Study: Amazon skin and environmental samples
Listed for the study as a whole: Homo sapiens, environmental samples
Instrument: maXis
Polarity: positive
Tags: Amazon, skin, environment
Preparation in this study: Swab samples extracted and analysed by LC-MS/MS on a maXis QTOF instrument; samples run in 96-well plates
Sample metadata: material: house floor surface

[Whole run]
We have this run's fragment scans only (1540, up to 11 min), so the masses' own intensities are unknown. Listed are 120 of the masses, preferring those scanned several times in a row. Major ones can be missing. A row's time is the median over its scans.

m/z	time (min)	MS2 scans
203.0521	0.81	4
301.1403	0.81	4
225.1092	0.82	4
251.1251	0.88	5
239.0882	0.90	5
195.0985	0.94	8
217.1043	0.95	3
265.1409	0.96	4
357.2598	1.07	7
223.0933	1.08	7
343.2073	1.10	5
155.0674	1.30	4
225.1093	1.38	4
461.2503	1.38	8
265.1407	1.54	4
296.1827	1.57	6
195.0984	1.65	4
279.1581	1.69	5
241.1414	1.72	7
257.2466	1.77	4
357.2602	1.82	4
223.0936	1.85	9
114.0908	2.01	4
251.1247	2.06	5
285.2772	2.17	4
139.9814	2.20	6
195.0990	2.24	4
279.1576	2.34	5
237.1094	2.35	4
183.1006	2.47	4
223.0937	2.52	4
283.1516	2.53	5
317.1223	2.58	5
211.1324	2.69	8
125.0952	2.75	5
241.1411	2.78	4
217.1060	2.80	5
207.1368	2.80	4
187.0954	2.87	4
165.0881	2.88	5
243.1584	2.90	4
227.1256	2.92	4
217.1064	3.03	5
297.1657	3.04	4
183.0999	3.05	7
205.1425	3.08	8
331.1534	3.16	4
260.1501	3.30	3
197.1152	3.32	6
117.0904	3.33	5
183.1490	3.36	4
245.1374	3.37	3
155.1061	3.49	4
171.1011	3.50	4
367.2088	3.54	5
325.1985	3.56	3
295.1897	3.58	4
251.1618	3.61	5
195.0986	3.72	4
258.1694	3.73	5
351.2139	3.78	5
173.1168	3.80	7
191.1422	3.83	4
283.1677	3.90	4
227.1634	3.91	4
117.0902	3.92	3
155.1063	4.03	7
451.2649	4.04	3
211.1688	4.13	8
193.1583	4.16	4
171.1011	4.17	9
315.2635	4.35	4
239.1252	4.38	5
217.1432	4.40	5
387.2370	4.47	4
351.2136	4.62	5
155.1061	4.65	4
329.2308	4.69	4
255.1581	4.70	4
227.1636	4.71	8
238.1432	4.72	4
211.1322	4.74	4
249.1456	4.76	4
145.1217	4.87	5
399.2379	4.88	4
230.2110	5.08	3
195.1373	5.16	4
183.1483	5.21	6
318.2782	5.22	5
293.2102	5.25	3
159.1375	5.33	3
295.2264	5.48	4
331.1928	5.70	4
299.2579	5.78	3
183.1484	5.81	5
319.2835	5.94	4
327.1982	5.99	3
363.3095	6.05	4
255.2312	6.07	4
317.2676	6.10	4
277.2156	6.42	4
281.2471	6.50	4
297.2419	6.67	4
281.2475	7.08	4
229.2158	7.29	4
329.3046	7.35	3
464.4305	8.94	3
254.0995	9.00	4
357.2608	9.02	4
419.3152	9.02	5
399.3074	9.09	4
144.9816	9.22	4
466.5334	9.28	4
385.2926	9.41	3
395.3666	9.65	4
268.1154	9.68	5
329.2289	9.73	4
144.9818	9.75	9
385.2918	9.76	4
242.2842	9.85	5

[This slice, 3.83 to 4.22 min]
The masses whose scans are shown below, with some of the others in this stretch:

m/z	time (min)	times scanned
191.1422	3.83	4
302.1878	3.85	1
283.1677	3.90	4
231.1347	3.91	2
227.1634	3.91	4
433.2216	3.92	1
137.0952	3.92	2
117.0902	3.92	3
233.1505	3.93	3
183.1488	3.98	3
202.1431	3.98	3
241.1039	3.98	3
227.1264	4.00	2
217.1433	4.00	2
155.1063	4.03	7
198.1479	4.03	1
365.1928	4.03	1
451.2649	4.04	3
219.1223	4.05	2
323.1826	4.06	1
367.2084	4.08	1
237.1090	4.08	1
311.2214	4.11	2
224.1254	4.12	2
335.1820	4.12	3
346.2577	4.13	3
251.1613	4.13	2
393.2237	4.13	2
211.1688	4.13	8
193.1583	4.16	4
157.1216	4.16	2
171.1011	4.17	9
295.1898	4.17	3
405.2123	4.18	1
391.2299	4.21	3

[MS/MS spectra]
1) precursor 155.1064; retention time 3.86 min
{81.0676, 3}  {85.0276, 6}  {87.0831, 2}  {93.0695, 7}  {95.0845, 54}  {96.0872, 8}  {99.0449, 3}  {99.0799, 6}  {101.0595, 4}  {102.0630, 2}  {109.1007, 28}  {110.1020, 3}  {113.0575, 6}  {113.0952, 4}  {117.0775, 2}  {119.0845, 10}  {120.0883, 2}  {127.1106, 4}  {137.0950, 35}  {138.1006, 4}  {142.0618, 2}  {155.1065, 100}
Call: C9H15O2+; most likely C9H14O2 as [M+H]+. No structure assigned.
Candidates for C9H14O2 [M+H]+, with the chance of each:
  14% 5-pent-1-enyloxolan-2-one, CCCC=CC1CCC(=O)O1
  4% 5-(3-methylbut-1-enyl)oxolan-2-one, CC(C)C=CC1CCC(=O)O1
  82% other
Peak formulas, by exact mass:
  m/z 155.1065 precursor
  m/z 119.0845 C9H11+ loss of 2 H2O
  m/z 113.0952 C7H13O+ loss of C2H2O
  m/z 109.1007 C8H13+ loss of CH2O2
  m/z 101.0595 C5H9O2+ loss of C4H6
  m/z 99.0799 C6H11O+ loss of C3H4O
  m/z 99.0449 C5H7O2+ loss of C4H8
  m/z 95.0845 C7H11+ loss of C2H4O2
  m/z 93.0695 C7H9+ loss of C2H6O2
  m/z 85.0276 C4H5O2+ loss of C5H10

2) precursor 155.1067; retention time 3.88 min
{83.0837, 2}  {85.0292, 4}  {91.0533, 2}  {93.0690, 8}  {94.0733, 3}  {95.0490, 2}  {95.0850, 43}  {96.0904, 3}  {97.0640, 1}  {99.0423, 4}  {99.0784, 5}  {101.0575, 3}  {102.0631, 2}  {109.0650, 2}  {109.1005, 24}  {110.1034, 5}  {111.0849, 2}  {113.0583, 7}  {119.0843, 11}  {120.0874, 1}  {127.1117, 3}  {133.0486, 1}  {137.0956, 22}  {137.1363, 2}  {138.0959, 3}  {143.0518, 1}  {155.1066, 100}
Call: Composition C9H15O2+; not identified further.
Peak formulas, by exact mass:
  m/z 155.1066 precursor
  m/z 137.0956 C9H13O+ loss of H2O
  m/z 127.1117 C8H15O+ loss of CO
  m/z 109.1005 C8H13+ loss of CH2O2
  m/z 109.0650 C7H9O+ loss of C2H6O
  m/z 95.0850 C7H11+ loss of C2H4O2
  m/z 95.0490 C6H7O+ loss of C3H8O
  m/z 93.0690 C7H9+ loss of C2H6O2
  m/z 91.0533 C7H7+
  m/z 85.0292 C4H5O2+ loss of C5H10

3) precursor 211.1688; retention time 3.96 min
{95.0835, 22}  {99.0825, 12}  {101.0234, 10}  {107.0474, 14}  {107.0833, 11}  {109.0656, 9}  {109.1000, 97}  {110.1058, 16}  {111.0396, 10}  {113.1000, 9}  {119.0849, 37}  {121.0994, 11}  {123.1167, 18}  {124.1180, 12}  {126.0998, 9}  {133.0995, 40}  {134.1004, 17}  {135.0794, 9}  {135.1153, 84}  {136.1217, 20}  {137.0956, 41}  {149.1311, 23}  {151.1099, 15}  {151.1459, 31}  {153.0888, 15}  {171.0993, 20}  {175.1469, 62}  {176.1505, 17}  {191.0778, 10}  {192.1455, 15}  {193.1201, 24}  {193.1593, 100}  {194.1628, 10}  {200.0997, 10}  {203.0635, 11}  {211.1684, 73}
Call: Composition C13H23O2+; not identified further. This scan alone may not settle the call. Much of the strong signal is not assigned to this ion.

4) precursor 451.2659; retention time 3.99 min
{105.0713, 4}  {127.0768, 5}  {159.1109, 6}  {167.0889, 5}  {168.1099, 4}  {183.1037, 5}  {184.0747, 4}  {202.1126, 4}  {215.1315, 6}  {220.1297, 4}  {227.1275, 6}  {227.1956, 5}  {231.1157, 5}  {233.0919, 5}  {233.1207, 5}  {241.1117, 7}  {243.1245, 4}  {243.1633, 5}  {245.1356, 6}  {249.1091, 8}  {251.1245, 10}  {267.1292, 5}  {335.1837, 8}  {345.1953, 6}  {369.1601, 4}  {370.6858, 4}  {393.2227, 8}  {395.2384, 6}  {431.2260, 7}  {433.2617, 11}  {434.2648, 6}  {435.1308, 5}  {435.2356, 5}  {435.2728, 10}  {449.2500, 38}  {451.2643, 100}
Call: Not annotated.

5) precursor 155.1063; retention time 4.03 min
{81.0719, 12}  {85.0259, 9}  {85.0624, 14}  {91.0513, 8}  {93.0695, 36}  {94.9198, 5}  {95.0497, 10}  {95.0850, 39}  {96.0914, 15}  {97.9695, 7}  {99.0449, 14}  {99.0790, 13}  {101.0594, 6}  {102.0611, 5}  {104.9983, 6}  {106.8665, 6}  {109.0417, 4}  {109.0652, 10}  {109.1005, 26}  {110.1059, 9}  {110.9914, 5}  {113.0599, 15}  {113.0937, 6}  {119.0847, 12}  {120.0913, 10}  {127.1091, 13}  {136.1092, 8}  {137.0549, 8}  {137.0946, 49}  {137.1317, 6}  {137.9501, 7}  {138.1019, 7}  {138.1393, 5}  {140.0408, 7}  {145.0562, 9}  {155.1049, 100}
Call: Mass differences fit H2O to 137.0946, C3H6 to 113.0599, CH2O2 to 109.1005, C2H4O2 to 95.0850. Fragments with one fitting formula: 138.1019 C7H12N3+, 109.1005 C8H13+, 109.0652 C7H9O+, 99.0449 C5H7O2+, 95.0850 C7H11+, 95.0497 C6H7O+, 93.0695 C7H9+.

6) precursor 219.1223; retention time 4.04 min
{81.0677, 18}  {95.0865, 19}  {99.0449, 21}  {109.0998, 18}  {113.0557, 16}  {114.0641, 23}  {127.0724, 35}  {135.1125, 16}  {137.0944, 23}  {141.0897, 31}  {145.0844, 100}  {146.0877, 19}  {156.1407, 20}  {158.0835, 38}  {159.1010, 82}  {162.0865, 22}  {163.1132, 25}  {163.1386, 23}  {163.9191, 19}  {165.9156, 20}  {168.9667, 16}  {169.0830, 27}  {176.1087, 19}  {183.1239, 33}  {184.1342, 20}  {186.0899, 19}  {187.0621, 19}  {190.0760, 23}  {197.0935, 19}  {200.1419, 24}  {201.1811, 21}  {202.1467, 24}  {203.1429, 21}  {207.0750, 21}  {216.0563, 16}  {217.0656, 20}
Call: Ion formula probably C10H19O5+. Much of the strong signal is not assigned to this ion.

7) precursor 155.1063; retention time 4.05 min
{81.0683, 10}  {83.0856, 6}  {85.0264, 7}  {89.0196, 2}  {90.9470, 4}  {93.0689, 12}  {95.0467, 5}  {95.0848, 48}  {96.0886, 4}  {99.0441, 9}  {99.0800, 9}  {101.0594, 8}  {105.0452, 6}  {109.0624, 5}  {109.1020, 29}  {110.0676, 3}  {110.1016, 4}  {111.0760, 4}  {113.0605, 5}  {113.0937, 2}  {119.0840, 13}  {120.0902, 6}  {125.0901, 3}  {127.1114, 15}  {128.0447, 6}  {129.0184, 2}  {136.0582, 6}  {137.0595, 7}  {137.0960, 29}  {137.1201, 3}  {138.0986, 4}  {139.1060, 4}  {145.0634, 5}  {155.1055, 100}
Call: C9H15O2+; most likely C9H14O2 as [M+H]+. No structure assigned.
Candidates for C9H14O2 [M+H]+, with the chance of each:
  20% 5-pentyl-3H-furan-2-one, CCCCCC1=CCC(=O)O1
  4% 5-(3-methylbutyl)-3H-furan-2-one, CC(C)CCC1=CCC(=O)O1
  76% other
Peak formulas, by exact mass:
  m/z 155.1055 precursor
  m/z 137.0960 C9H13O+ loss of H2O
  m/z 127.1114 C8H15O+ loss of CO
  m/z 113.0605 C6H9O2+ loss of C3H6
  m/z 109.1020 C8H13+ loss of CH2O2
  m/z 101.0594 C5H9O2+ loss of C4H6
  m/z 99.0800 C6H11O+ loss of C3H4O
  m/z 99.0441 C5H7O2+ loss of C4H8
  m/z 95.0848 C7H11+ loss of C2H4O2
  m/z 93.0689 C7H9+ loss of C2H6O2
  m/z 83.0856 C6H11+ loss of C3H4O2

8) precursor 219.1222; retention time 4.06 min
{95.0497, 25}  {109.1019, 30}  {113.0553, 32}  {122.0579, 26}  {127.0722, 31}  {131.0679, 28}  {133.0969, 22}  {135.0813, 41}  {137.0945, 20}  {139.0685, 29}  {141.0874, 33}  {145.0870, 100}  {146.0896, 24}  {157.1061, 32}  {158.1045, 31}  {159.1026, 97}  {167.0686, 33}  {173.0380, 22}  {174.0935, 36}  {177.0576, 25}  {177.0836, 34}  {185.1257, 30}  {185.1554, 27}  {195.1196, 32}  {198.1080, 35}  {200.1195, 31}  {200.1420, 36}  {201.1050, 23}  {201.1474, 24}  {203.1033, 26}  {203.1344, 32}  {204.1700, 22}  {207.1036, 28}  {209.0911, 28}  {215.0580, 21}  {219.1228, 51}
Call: Fragments with one fitting formula: 159.1026 C8H15O3+, 145.0870 C7H13O3+, 109.1019 C8H13+.

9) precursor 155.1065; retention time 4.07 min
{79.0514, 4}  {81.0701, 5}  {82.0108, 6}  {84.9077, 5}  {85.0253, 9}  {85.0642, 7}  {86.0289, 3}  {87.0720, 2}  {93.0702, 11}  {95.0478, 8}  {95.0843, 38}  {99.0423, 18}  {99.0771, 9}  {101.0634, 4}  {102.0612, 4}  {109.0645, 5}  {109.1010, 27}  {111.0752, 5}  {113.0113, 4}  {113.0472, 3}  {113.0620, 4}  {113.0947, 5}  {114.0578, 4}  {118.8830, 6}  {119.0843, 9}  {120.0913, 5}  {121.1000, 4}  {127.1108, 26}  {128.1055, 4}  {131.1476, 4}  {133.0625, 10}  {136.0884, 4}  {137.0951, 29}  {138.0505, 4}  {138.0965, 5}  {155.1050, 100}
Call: Mass differences fit H2O to 137.0951, CO to 127.1108, CH2O2 to 109.1010, C2H4O2 to 95.0843. Fragments with one fitting formula: 109.1010 C8H13+, 93.0702 C7H9+, 81.0701 C6H9+.

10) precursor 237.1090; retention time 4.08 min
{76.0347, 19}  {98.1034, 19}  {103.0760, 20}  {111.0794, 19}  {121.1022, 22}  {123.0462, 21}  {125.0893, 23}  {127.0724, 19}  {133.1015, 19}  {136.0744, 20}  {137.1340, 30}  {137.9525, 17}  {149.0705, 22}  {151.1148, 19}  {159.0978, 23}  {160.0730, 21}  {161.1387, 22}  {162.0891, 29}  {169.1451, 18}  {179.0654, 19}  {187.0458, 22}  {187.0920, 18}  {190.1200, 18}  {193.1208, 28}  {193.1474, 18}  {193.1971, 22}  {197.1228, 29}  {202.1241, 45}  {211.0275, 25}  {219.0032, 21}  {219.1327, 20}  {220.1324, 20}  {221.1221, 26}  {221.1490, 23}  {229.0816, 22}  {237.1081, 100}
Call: Ion formula probably C11H18NaO4+. This ion alone may not settle the call. Much of the strong signal is not assigned to this ion.

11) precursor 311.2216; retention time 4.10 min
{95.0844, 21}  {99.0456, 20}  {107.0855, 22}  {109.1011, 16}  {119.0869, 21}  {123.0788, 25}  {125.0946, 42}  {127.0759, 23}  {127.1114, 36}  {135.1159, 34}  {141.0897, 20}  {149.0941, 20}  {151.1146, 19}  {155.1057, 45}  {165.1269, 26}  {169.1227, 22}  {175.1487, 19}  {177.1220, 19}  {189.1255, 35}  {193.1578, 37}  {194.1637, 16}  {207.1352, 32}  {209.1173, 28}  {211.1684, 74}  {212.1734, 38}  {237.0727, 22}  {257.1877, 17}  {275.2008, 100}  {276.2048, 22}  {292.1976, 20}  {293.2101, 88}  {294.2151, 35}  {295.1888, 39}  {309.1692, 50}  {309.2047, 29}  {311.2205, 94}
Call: Composition C18H31O4+; not identified further.
Peak formulas, by exact mass:
  m/z 311.2205 precursor
  m/z 295.1888 C17H27O4+ loss of CH4
  m/z 293.2101 C18H29O3+ loss of H2O
  m/z 275.2008 C18H27O2+ loss of 2 H2O
  m/z 211.1684 C13H23O2+
  m/z 209.1173 C12H17O3+
  m/z 193.1578 C13H21O+
  m/z 175.1487 C13H19+
  m/z 169.1227 C10H17O2+
  m/z 165.1269 C11H17O+
  m/z 155.1057 C9H15O2+
  m/z 135.1159 C10H15+
  m/z 127.1114 C8H15O+
  m/z 127.0759 C7H11O2+
  m/z 109.1011 C8H13+
  m/z 107.0855 C8H11+

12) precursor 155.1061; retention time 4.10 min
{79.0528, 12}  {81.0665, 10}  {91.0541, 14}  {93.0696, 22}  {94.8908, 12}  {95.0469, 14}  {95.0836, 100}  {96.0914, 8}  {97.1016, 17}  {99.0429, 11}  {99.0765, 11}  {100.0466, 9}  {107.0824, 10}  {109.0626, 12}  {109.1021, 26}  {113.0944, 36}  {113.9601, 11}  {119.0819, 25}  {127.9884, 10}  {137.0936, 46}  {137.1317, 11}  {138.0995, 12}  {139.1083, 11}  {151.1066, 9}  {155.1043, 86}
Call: Mass differences fit C2H2O to 113.0944, C4H8 to 99.0429, C2H4O2 to 95.0836. Fragments with one fitting formula: 109.1021 C8H13+, 97.1016 C7H13+, 93.0696 C7H9+.

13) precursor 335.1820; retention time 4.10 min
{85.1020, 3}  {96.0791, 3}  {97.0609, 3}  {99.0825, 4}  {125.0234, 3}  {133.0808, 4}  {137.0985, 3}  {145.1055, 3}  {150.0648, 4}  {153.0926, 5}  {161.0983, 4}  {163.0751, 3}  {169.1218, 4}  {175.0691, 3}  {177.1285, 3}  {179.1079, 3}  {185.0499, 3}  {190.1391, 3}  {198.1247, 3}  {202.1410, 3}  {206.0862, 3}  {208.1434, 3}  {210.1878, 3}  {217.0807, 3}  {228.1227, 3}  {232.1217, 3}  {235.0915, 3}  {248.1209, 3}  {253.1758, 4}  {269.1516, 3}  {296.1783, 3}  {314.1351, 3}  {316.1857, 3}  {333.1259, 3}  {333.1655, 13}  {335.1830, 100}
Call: Ion formula probably C17H28NaO5+. This scan alone may not settle the call.

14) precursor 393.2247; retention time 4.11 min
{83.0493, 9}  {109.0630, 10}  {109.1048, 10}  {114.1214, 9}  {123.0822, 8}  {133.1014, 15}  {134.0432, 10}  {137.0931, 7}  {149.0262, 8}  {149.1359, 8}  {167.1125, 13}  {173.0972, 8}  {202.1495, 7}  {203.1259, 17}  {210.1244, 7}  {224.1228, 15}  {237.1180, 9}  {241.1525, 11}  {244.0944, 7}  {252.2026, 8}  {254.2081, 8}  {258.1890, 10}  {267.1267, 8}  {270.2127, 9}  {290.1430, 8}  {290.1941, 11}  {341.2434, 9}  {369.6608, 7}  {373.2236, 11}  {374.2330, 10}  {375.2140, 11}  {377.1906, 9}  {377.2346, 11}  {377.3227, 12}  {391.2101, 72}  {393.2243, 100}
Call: Ion formula probably C20H34NaO6+.

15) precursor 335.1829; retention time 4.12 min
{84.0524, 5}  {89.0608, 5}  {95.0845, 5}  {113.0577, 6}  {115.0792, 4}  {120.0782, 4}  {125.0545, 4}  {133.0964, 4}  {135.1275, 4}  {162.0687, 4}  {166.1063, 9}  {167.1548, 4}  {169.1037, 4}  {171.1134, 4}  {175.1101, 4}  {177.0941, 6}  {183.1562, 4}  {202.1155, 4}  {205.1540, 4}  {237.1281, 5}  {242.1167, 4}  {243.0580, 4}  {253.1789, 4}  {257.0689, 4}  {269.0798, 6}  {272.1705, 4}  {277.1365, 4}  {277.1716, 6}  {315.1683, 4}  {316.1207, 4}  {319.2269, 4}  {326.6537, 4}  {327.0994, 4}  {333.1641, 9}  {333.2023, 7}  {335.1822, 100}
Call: Ion formula probably C17H28NaO5+. This scan alone may not settle the call.

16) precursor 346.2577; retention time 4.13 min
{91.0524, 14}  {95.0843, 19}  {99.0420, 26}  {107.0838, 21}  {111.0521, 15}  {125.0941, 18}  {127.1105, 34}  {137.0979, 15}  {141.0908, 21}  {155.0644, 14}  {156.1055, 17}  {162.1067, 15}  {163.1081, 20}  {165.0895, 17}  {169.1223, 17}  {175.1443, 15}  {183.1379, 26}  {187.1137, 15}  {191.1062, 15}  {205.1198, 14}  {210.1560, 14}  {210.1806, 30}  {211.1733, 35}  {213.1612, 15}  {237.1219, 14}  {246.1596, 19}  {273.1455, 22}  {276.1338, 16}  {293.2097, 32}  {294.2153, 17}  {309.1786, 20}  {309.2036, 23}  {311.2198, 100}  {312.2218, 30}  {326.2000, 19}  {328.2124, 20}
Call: Ion formula probably C18H36NO5+. This scan alone may not settle the call. Much of the strong signal is not assigned to this ion.

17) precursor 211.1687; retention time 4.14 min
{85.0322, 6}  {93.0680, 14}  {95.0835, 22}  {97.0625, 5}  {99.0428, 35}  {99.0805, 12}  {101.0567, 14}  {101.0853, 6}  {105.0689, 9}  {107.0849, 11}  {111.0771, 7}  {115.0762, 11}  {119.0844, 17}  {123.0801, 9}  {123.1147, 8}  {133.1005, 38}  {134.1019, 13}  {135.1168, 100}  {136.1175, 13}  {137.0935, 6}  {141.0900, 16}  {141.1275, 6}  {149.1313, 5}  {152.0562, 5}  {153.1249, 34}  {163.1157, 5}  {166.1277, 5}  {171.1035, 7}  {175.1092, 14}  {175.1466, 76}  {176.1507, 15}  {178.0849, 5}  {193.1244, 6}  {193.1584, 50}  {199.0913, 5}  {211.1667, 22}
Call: Composition C13H23O2+; not identified further. This scan alone may not settle the call.

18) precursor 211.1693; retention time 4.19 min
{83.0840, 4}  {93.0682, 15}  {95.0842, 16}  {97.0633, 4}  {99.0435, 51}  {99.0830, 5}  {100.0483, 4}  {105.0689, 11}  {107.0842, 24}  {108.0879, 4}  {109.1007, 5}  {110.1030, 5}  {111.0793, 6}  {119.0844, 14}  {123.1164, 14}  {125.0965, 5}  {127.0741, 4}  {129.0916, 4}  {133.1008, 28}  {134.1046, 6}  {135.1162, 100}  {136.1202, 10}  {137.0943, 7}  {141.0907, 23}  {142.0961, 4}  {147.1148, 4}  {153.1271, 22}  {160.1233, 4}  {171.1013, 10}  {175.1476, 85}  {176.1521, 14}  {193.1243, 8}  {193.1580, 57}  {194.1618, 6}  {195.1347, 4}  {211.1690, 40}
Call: C13H23O2+; most likely C13H22O2 as [M+H]+. No structure assigned.
Peak formulas, by exact mass:
  m/z 211.1690 precursor
  m/z 193.1580 C13H21O+ loss of H2O
  m/z 175.1476 C13H19+ loss of 2 H2O
  m/z 153.1271 C10H17O+ loss of C3H6O
  m/z 141.0907 C8H13O2+ loss of C5H10
  m/z 135.1162 C10H15+ loss of C3H8O2
  m/z 133.1008 C10H13+
  m/z 129.0916 C7H13O2+ loss of C6H10
  m/z 125.0965 C8H13O+ loss of C5H10O
  m/z 123.1164 C9H15+ loss of C4H8O2
  m/z 109.1007 C8H13+
  m/z 105.0689 C8H9+
  m/z 99.0435 C5H7O2+

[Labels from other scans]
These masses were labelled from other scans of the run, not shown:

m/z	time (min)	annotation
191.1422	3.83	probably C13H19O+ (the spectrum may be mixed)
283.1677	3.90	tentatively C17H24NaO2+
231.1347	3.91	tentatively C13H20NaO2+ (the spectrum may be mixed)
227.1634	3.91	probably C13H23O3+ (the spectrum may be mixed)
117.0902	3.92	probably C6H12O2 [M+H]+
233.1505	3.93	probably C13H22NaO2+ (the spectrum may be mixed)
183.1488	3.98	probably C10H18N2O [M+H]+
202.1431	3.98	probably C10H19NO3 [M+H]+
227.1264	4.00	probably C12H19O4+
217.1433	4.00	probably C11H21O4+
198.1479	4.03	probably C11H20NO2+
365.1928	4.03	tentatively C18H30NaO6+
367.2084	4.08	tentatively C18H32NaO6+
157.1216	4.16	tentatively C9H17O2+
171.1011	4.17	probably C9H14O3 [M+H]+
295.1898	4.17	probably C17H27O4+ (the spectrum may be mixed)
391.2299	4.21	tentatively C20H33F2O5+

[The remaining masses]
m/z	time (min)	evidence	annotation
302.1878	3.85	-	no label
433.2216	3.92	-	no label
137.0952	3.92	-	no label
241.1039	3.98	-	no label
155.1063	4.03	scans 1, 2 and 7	probably C9H14O2 [M+H]+
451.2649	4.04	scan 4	no label
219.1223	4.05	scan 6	tentatively C10H19O5+ (the spectrum may be mixed)
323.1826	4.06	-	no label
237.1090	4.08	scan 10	tentatively C11H18NaO4+ (the spectrum may be mixed)
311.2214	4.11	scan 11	C18H31O4+
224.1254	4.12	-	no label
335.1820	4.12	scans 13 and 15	tentatively C17H28NaO5+
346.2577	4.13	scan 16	tentatively C18H36NO5+ (the spectrum may be mixed)
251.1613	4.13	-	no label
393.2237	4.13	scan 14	tentatively C20H34NaO6+
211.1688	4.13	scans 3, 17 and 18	probably C13H22O2 [M+H]+
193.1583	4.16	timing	probably [M+H-H2O]+ of the molecule that gives 211.1688 (C13H22O2)
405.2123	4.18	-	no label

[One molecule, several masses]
- At 4.13 min, 2 masses probably come from one molecule, C13H22O2: 211.1688 [M+H]+ and 193.1583 [M+H-H2O]+.